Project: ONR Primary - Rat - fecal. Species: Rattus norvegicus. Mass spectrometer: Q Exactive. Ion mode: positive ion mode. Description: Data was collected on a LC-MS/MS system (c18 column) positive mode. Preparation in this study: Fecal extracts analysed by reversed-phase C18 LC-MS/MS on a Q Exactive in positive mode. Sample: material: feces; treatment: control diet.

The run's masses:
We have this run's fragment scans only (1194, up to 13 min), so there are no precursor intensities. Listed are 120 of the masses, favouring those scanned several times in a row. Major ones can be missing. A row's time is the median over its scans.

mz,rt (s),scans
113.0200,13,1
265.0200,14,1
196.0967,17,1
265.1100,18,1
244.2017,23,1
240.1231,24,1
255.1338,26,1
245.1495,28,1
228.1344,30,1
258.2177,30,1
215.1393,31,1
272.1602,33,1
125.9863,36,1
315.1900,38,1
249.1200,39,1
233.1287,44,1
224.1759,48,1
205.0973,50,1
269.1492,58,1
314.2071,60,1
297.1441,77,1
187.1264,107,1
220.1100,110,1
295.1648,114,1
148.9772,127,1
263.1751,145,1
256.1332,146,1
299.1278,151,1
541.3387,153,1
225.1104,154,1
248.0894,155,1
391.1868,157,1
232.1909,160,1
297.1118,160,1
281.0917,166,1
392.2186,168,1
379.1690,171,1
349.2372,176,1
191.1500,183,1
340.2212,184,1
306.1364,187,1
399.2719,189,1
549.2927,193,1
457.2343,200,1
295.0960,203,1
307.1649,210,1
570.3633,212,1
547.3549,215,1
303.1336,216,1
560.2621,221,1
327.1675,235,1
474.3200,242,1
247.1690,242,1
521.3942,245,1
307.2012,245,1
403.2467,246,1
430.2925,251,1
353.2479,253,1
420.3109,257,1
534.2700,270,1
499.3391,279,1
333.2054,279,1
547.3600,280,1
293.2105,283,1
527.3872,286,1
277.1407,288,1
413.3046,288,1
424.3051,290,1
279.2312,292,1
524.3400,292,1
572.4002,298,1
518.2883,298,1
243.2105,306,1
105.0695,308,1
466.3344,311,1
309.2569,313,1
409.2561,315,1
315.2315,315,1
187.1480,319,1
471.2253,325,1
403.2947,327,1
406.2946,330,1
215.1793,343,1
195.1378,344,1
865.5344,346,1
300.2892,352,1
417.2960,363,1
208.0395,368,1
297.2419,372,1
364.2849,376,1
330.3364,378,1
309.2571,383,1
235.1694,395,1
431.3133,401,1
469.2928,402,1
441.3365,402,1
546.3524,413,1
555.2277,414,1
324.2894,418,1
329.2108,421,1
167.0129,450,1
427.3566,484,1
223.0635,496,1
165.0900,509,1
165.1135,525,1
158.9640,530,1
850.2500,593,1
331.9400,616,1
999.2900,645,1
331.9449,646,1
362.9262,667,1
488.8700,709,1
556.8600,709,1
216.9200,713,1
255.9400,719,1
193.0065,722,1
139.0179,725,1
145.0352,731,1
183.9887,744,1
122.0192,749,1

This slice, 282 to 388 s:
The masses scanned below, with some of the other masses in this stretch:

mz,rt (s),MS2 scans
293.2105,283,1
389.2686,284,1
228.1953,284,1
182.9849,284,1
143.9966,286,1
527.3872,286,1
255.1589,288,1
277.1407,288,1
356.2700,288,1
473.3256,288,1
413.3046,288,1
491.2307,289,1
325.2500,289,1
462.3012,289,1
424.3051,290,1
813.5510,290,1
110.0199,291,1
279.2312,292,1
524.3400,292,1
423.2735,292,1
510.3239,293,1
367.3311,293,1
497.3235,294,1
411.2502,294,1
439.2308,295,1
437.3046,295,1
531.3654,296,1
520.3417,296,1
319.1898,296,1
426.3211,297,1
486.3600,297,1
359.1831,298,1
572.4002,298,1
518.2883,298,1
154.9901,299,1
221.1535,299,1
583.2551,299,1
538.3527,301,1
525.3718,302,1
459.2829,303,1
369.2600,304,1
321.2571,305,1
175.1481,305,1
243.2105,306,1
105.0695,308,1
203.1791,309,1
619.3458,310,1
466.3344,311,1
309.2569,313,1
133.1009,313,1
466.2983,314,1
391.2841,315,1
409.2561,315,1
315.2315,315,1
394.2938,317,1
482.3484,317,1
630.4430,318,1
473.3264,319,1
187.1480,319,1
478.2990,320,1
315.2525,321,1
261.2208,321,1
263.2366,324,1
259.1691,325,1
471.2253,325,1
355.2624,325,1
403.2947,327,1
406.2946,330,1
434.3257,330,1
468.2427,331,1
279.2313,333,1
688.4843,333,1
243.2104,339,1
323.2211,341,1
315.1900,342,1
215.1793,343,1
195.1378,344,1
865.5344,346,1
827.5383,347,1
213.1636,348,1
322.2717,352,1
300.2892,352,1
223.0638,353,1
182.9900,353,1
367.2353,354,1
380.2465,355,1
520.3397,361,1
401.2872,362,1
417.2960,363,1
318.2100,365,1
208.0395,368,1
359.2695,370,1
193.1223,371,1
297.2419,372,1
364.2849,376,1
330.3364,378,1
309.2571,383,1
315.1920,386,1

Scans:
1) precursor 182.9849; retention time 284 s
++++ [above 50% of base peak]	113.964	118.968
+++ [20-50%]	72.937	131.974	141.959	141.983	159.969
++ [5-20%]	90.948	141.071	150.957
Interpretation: Likely inorganic or metal-containing ion. (p = 0.80)

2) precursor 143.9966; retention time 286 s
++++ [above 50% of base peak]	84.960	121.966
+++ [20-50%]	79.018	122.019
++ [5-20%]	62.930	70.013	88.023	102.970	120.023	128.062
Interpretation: Likely inorganic or metal-containing ion. A better scan would help confirm this. (p = 0.76)

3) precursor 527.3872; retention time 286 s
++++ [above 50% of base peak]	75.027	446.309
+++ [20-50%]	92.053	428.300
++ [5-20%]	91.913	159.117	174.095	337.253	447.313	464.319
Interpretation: Tentative composition C29H55N2O4S+. (p = 0.75). Class: Steroids and steroid derivatives. A better scan would help confirm this.
Peak assignments: 464.319 = C27H46NO3S+; 446.309 = C27H44NO2S+; 428.300 = C27H42NOS+; 337.253 = C16H37N2O3S+; 174.095 = C8H16NOS+; 159.117 = C12H15+; 92.053 = C3H10NS+; 75.027 = C3H7S+

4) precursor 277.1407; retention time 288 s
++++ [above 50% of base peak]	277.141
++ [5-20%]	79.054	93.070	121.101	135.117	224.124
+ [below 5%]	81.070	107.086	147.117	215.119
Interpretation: Likely formula C14H22O4 ([M+Na]+, ion C14H22NaO4+). A better scan would help confirm this. (p = 0.84).
Peak assignments: 277.141 = C14H22NaO4+ (precursor); 147.117 = C11H15+; 135.117 = C10H15+; 121.101 = C9H13+; 107.086 = C8H11+; 93.070 = C7H9+; 81.070 = C6H9+; 79.054 = C6H7+

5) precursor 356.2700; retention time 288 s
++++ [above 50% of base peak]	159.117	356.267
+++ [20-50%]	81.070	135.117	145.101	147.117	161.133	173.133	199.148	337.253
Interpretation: Ranked ion formulas (unconfirmed): C22H34N3O+, score 0.90. If right, neutral C22H33N3O, [M+H]+. Assuming C22H34N3O+: peaks explained: 199.148 C15H19+, 173.133 C13H17+, 161.133 C12H17+, 159.117 C12H15+, 147.117 C11H15+, 145.101 C11H13+, 135.117 C10H15+, 81.070 C6H9+. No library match.

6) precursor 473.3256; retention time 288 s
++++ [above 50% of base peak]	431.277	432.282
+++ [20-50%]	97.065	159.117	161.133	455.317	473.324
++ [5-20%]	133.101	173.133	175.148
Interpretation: Likely formula C29H44O5 ([M+H]+, ion C29H45O5+). (p = 0.78).
Peak assignments: 473.324 = C29H45O5+ (precursor); 455.317 = C29H43O4+ loss of H2O; 175.148 = C13H19+; 173.133 = C13H17+; 161.133 = C12H17+; 159.117 = C12H15+; 133.101 = C10H13+; 97.065 = C6H9O+

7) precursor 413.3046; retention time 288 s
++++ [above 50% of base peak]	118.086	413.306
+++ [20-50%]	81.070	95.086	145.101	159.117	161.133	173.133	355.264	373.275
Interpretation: Ion formula C27H41O3+; adduct and structure open. (p = 0.91).
Possible structures (probability): 7% Calcipotriol, C=C1C(=CC=C2CCCC3(C)C2CCC3C(C)C=CC(O)C2CC2)CC(O)CC1O as [M+H]+; 3% CC(CCC(O)C(C)C(=O)O)C1CCC2C3C(O)C=C4CC(O)CCC4(C)C3CCC12C as [M+H-2H2O]+; 90% other
Peak assignments: 413.306 = C27H41O3+ (precursor); 373.275 = C24H37O3+ loss of C3H4; 355.264 = C24H35O2+ loss of C3H6O; 173.133 = C13H17+; 161.133 = C12H17+; 159.117 = C12H15+; 145.101 = C11H13+; 95.086 = C7H11+; 81.070 = C6H9+

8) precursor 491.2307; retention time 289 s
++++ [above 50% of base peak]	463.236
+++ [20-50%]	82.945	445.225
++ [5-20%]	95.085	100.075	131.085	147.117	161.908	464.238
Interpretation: Losses from the precursor: CO to 463.236, CH2O2 to 445.225. Small ions: 147.117 C11H15+, 131.085 C10H11+, 95.085 C7H11+. No formula scored well. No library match.

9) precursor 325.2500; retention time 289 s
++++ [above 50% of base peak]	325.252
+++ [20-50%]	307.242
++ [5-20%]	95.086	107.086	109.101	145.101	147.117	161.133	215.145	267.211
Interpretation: Small ions: 161.133 C12H17+, 147.117 C11H15+, 145.101 C11H13+, 109.101 C8H13+, 107.086 C8H11+, 95.086 C7H11+. No formula scored well. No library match.

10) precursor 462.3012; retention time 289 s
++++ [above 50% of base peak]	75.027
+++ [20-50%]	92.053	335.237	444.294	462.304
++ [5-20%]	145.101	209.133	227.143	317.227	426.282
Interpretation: [M+H-H2O]+ of C27H45NO4S; best candidate, uncertain: CSCCNC(=O)CCC(C)C1CCC2C3C(=O)CC4CC(O)CCC4(C)C3CC(O)C12C. (p = 0.56).
Possible structures for C27H45NO4S [M+H-H2O]+ (probability): 56% CSCCNC(=O)CCC(C)C1CCC2C3C(=O)CC4CC(O)CCC4(C)C3CC(O)C12C; 44% other
Peak assignments: 462.304 = C27H44NO3S+ (precursor); 444.294 = C27H42NO2S+ loss of H2O; 426.282 = C27H40NOS+ loss of 2 H2O; 335.237 = C24H31O+; 317.227 = C24H29+; 227.143 = C16H19O+; 209.133 = C16H17+; 145.101 = C11H13+; 92.053 = C3H10NS+; 75.027 = C3H7S+

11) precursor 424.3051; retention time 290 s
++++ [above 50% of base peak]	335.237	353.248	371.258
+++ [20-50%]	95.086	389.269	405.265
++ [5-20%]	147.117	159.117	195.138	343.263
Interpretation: [M+NH4]+ of C24H38O5; probably CC(CCC(=O)O)C1CCC2C3C(=O)C(O)C4CC(O)CCC4(C)C3CCC12C or a near isomer. (p = 0.74). Class: Steroids and steroid derivatives.
Possible structures for C24H38O5 [M+NH4]+ (probability): 11% CC(CCC(=O)O)C1CCC2C3C(=O)C(O)C4CC(O)CCC4(C)C3CCC12C; 89% other
Peak assignments: 389.269 = C24H37O4+ loss of H2O + NH3; 371.258 = C24H35O3+ loss of 2 H2O + NH3; 353.248 = C24H33O2+; 343.263 = C23H35O2+; 335.237 = C24H31O+; 195.138 = C12H19O2+; 159.117 = C12H15+; 147.117 = C11H15+; 95.086 = C7H11+

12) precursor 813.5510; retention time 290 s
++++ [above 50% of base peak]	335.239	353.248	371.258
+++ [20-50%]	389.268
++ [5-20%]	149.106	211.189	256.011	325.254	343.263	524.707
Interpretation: Comes out with scan 11, and together they fit one molecule, C24H38O5, as [M+NH4]+ there and [2M+H]+ here. The ion is then C48H77O10+.
Peak assignments: 389.268 = C24H37O4+; 371.258 = C24H35O3+; 353.248 = C24H33O2+; 343.263 = C23H35O2+; 325.254 = C23H33O+

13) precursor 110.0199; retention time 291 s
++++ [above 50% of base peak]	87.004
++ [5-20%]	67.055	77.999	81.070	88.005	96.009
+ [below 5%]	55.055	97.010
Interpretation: No formula scored well. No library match.

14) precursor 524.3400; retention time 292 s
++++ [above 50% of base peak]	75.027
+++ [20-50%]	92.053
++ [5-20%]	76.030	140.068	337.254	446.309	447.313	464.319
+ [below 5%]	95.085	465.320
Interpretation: Likely formula C29H49NO5S ([M+H]+, ion C29H50NO5S+). (p = 0.84). Class: Steroids and steroid derivatives.
Peak assignments: 464.319 = C27H46NO3S+ loss of C2H4O2; 447.313 = C24H47O5S+ loss of C5H3N; 446.309 = C27H44NO2S+ loss of C2H6O3; 92.053 = C3H10NS+; 75.027 = C3H7S+

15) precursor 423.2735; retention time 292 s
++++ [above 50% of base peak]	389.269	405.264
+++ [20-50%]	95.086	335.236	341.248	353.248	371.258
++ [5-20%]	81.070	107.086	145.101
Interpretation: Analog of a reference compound (CC(CCC(=O)O)C1CCC2C3C(=O)C(O)C4CC(O)CCC4(C)C3CCC12C); mass difference +15.9949, +O. 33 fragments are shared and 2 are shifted. That gives C24H38O6 ([M+H]+). Treat the relationship as a lead only.
Peak assignments: 405.264 = C24H37O5+ loss of H2O; 341.248 = C23H33O2+; 145.101 = C11H13+; 107.086 = C8H11+; 95.086 = C7H11+; 81.070 = C6H9+

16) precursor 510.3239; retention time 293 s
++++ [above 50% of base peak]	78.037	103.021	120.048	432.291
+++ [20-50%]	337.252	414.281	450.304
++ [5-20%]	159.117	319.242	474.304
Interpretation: Likely formula C28H47NO5S ([M+H]+, ion C28H48NO5S+). (p = 0.96). Class: Steroids and steroid derivatives.
Possible structures for C28H47NO5S [M+H]+ (probability): 15% CC(=O)SCCNC(=O)CCC(C)C1CCC2C3C(O)C(O)C4CC(O)CCC4(C)C3CCC12C (in silico); 5% CC(=O)NCCSC(=O)CCC(C)C1CCC2C3C(O)C(O)C4CC(O)CCC4(C)C3CCC12C (in silico); 80% other
Peak assignments: 474.304 = C28H44NO3S+ loss of 2 H2O; 450.304 = C26H44NO3S+ loss of C2H4O2; 414.281 = C26H40NOS+; 159.117 = C12H15+; 120.048 = C4H10NOS+; 103.021 = C4H7OS+; 78.037 = C2H8NS+

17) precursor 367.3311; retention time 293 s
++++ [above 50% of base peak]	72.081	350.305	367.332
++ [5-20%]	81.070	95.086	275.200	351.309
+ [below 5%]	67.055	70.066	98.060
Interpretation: Ion formula C22H43N2O2+; adduct and structure open. (p = 0.99).
Peak assignments: 367.332 = C22H43N2O2+ (precursor); 350.305 = C22H40NO2+ loss of NH3; 98.060 = C5H8NO+; 95.086 = C7H11+; 81.070 = C6H9+; 72.081 = C4H10N+; 70.066 = C4H8N+; 67.055 = C5H7+

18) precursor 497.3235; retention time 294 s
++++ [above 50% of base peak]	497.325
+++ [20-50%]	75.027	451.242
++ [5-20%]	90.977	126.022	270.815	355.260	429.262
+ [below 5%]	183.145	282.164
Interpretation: Tentative composition C29H46NaO5+. This ion alone may not settle the call.

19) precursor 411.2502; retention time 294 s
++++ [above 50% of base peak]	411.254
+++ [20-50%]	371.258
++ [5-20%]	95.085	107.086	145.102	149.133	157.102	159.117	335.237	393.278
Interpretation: Small ions: 159.117 C12H15+, 157.102 C12H13+, 149.133 C11H17+, 145.102 C11H13+, 107.086 C8H11+, 95.085 C7H11+. No formula scored well. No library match.

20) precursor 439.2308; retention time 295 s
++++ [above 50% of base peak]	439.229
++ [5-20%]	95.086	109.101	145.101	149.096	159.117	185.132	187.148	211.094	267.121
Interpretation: Tentative composition C21H36NaO8+. A better scan would help confirm this. (p = 0.74).
Peak assignments: 439.229 = C21H36NaO8+ (precursor); 267.121 = C12H20NaO5+; 211.094 = C9H16NaO4+; 187.148 = C14H19+; 185.132 = C14H17+; 159.117 = C12H15+; 149.096 = C10H13O+; 145.101 = C11H13+; 109.101 = C8H13+; 95.086 = C7H11+

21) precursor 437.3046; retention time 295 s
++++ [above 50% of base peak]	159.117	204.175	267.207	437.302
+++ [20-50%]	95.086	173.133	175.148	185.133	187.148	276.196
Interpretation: Tentative composition C27H42NaO3+. This ion alone may not settle the call. (p = 0.56).
Peak assignments: 437.302 = C27H42NaO3+ (precursor); 187.148 = C14H19+; 185.133 = C14H17+; 175.148 = C13H19+; 173.133 = C13H17+; 159.117 = C12H15+; 95.086 = C7H11+

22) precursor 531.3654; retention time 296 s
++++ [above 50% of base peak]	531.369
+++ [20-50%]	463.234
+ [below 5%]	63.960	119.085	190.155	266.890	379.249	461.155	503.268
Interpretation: Tentative composition C30H52NaO6+. A better scan would help confirm this.

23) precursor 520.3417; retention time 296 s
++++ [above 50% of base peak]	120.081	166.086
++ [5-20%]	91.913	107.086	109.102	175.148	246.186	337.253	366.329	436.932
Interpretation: Ion formula C33H46NO4+; adduct and structure open. (p = 0.93). Class: Steroids and steroid derivatives.
Peak assignments: 337.253 = C24H33O+; 246.186 = C16H24NO+; 175.148 = C13H19+; 166.086 = C9H12NO2+; 120.081 = C8H10N+; 109.102 = C8H13+; 107.086 = C8H11+

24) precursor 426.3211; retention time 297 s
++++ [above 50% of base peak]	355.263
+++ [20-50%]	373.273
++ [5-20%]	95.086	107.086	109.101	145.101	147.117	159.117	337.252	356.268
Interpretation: [M+NH4]+ of C24H40O5, probably Muricholic acid, CC(CCC(=O)O)C1CCC2C3C(O)C(O)C4CC(O)CCC4(C)C3CCC12C. (p = 0.72). Class: Steroids and steroid derivatives.
Possible structures for C24H40O5 [M+NH4]+ (probability): 72% Muricholic acid, CC(CCC(=O)O)C1CCC2C3C(O)C(O)C4CC(O)CCC4(C)C3CCC12C; 5% CC(CCC(=O)O)C1CCC2C3C(O)CC4CC(O)CCC4(C)C3C(O)CC12C; 23% other
Peak assignments: 373.273 = C24H37O3+ loss of 2 H2O + NH3; 355.263 = C24H35O2+; 337.252 = C24H33O+; 159.117 = C12H15+; 147.117 = C11H15+; 145.101 = C11H13+; 109.101 = C8H13+; 107.086 = C8H11+; 95.086 = C7H11+

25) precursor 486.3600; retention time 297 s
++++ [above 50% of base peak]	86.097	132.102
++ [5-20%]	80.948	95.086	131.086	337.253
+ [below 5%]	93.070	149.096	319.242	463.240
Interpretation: Ion formula C30H48NO4+; adduct and structure open. (p = 0.99). Class: Steroids and steroid derivatives.
Peak assignments: 337.253 = C24H33O+; 149.096 = C10H13O+; 132.102 = C6H14NO2+; 131.086 = C10H11+; 95.086 = C7H11+; 93.070 = C7H9+; 86.097 = C5H12N+

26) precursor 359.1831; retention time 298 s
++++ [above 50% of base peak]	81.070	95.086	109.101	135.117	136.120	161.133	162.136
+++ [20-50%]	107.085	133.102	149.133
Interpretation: Likely formula C19H28O5 ([M+Na]+, ion C19H28NaO5+). A better scan would help confirm this. (p = 0.72).
Peak assignments: 161.133 = C12H17+; 149.133 = C11H17+; 135.117 = C10H15+; 133.102 = C10H13+; 109.101 = C8H13+; 107.085 = C8H11+; 95.086 = C7H11+; 81.070 = C6H9+

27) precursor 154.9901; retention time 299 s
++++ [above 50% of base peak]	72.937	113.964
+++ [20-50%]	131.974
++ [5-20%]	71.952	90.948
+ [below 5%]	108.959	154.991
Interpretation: Likely inorganic or metal-containing ion. (p = 0.80)

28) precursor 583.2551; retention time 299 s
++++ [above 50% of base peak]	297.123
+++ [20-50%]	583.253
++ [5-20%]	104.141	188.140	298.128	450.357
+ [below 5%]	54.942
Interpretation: Tentative composition C33H35N4O6+. (p = 0.89).
Peak assignments: 583.253 = C33H35N4O6+ (precursor); 297.123 = C17H17N2O3+; 188.140 = C8H18N3O2+

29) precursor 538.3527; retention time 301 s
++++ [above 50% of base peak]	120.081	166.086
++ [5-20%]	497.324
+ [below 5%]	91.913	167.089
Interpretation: Tentatively 7-oxophenylalaninolithocholic acid, CC(CCC(=O)NC(Cc1ccccc1)C(=O)O)C1CCC2C3C(=O)CC4CC(O)CCC4(C)C3CCC12C or a related isomer (C33H47NO5, [M+H]+). (p = 0.51). Class: Steroids and steroid derivatives.
Possible structures for C33H47NO5 [M+H]+ (probability): 10% 7-oxophenylalaninolithocholic acid, CC(CCC(=O)NC(Cc1ccccc1)C(=O)O)C1CCC2C3C(=O)CC4CC(O)CCC4(C)C3CCC12C; 90% other
Peak assignments: 166.086 = C9H12NO2+; 120.081 = C8H10N+

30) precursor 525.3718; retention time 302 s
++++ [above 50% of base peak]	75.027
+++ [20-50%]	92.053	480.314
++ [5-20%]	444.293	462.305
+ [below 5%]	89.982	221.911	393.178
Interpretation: Losses from the precursor: C2H7N to 480.314. Ranked ion formulas (unconfirmed): C29H53N2O4S+, score 0.68. Assuming C29H53N2O4S+: fragments: 480.314 C27H46NO4S+, 462.305 C27H44NO3S+, 444.293 C27H42NO2S+, 92.053 C3H10NS+, 75.027 C3H7S+. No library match.

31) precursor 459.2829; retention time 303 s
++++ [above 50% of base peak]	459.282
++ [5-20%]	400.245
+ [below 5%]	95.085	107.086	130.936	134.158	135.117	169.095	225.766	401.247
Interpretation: Tentative composition C24H40N2NaO5+. (p = 0.55).
Possible structures for C24H40N2O5 [M+Na]+ (probability): 13% CCCCCCCC(=O)NCC(=O)NCC1C2CCC(O2)C1CC=CCCCC(=O)O; 87% other
Peak assignments: 459.282 = C24H40N2NaO5+ (precursor); 400.245 = C22H35NNaO4+ loss of C2H5NO; 169.095 = C6H14N2NaO2+; 135.117 = C10H15+; 107.086 = C8H11+; 95.085 = C7H11+

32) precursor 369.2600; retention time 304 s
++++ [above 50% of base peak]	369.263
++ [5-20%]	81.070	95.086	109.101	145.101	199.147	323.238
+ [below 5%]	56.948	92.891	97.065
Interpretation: Small ions: 145.101 C11H13+, 109.101 C8H13+, 97.065 C6H9O+, 95.086 C7H11+, 81.070 C6H9+. No formula scored well. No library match.

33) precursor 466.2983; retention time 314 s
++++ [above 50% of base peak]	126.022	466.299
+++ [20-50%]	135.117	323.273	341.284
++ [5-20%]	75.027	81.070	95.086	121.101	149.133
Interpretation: [M+H-H2O]+ of Taurolithocholic acid (C26H45NO5S); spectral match. CC(CCC(=O)NCCS(=O)(=O)O)C1CCC2C3CCC4CC(O)CCC4(C)C3CCC12C. (Lipids and lipid-like molecules > Steroids and steroid derivatives).
Peak assignments: 466.299 = C26H44NO4S+ (precursor); 341.284 = C24H37O+; 323.273 = C24H35+; 149.133 = C11H17+; 135.117 = C10H15+; 126.022 = C2H8NO3S+; 121.101 = C9H13+; 95.086 = C7H11+; 81.070 = C6H9+

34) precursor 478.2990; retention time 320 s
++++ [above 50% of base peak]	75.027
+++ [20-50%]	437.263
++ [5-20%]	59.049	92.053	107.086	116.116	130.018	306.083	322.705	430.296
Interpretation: Losses from the precursor: CH4S to 430.296. Small ions: 107.086 C8H11+, 59.049 C3H7O+. No formula scored well. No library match.

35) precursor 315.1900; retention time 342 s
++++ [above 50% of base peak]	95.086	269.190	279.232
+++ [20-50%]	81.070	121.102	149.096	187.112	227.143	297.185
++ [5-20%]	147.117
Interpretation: Small ions: 149.096 C10H13O+, 147.117 C11H15+, 121.102 C9H13+, 95.086 C7H11+, 81.070 C6H9+. No formula scored well. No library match.

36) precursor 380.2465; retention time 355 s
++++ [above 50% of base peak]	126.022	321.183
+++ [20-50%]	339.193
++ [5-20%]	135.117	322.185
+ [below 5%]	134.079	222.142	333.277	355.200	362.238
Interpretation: Tentative composition C18H38NO5S+. Much of the strong signal is not assigned to this ion.

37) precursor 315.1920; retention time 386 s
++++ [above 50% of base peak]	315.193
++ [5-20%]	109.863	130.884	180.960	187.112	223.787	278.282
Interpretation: Tentative composition C18H28NaO3+. This ion alone may not settle the call.

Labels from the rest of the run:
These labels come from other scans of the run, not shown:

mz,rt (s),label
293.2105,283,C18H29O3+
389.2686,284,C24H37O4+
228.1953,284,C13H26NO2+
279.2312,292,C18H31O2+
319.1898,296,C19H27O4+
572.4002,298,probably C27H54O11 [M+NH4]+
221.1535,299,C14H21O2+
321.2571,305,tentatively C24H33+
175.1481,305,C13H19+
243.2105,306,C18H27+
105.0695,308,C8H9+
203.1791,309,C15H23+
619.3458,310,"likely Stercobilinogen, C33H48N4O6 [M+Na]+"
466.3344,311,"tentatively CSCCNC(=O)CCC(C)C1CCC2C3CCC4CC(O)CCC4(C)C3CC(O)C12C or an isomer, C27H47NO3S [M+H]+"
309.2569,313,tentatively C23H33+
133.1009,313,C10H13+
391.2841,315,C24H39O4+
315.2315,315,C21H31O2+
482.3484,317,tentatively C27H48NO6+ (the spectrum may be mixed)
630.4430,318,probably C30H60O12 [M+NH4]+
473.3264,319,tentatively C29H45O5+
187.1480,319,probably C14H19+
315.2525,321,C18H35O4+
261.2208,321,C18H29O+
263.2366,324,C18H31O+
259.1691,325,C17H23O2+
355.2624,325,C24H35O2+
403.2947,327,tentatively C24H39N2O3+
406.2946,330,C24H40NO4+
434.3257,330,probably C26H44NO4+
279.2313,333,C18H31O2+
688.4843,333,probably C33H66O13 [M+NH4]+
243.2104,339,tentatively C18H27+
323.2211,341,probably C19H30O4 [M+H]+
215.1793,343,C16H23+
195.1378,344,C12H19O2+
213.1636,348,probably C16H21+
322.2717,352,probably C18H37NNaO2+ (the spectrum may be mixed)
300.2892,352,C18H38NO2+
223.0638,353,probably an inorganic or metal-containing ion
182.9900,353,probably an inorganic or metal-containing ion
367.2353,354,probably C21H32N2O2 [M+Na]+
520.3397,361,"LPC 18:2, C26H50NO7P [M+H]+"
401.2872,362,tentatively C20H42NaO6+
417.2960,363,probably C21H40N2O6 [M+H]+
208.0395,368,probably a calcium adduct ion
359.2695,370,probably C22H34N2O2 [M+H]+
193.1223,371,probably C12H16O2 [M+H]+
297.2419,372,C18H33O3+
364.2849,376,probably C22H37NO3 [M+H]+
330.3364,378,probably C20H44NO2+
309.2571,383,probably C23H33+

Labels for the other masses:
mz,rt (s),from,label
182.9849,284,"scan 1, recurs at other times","probably an inorganic or metal-containing ion (perhaps background, or a peak's tail)"
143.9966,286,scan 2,probably an inorganic or metal-containing ion
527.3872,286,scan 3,tentatively C29H55N2O4S+
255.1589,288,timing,probably [M+H]+ of the molecule that gives 277.1407 (C14H22O4)
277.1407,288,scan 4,probably C14H22O4 [M+Na]+
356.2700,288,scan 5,unlabelled
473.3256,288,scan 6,probably C29H44O5 [M+H]+
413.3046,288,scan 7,C27H41O3+
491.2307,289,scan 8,unlabelled
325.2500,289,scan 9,unlabelled
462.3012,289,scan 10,"tentatively CSCCNC(=O)CCC(C)C1CCC2C3C(=O)CC4CC(O)CCC4(C)C3CC(O)C12C, C27H45NO4S [M+H-H2O]+"
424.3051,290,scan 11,"likely CC(CCC(=O)O)C1CCC2C3C(=O)C(O)C4CC(O)CCC4(C)C3CCC12C or an isomer, C24H38O5 [M+NH4]+"
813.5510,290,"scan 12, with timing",probably [2M+H]+ of the molecule that gives 424.3051 (C24H38O5)
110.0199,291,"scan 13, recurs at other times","unlabelled (perhaps background, or a peak's tail)"
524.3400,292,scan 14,probably C29H49NO5S [M+H]+
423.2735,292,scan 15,probably C24H38O6 [M+H]+
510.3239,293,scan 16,probably C28H47NO5S [M+H]+
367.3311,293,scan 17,C22H43N2O2+
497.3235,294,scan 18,tentatively C29H46NaO5+
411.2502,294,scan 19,unlabelled
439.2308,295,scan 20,tentatively C21H36NaO8+
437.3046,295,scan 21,tentatively C27H42NaO3+
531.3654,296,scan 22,tentatively C30H52NaO6+
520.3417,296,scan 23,C33H46NO4+
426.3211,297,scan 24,"likely Muricholic acid, C24H40O5 [M+NH4]+"
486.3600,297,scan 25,C30H48NO4+
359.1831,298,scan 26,probably C19H28O5 [M+Na]+
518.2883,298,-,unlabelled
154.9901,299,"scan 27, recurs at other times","probably an inorganic or metal-containing ion (perhaps background, or a peak's tail)"
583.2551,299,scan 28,tentatively C33H35N4O6+
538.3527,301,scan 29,"tentatively 7-oxophenylalaninolithocholic acid or an isomer, C33H47NO5 [M+H]+"
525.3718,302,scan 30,unlabelled
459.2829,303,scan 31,tentatively C24H40N2NaO5+
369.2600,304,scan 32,unlabelled
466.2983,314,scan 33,"putatively Taurolithocholic acid, C26H45NO5S [M+H-H2O]+"
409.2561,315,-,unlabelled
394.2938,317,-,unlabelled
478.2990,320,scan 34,unlabelled
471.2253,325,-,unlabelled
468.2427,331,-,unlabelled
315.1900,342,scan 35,unlabelled
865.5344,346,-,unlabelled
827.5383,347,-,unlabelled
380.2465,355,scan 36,tentatively C18H38NO5S+ (the spectrum may be mixed)
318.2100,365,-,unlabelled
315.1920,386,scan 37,tentatively C18H28NaO3+

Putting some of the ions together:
- At 288 s, 2 masses probably come from one molecule, C14H22O4: 277.1407 [M+Na]+ and 255.1589 [M+H]+.
- At 290 s, 2 masses probably come from one molecule, likely CC(CCC(=O)O)C1CCC2C3C(=O)C(O)C4CC(O)CCC4(C)C3CCC12C or an isomer (C24H38O5): 424.3051 [M+NH4]+ and 813.5510 [2M+H]+.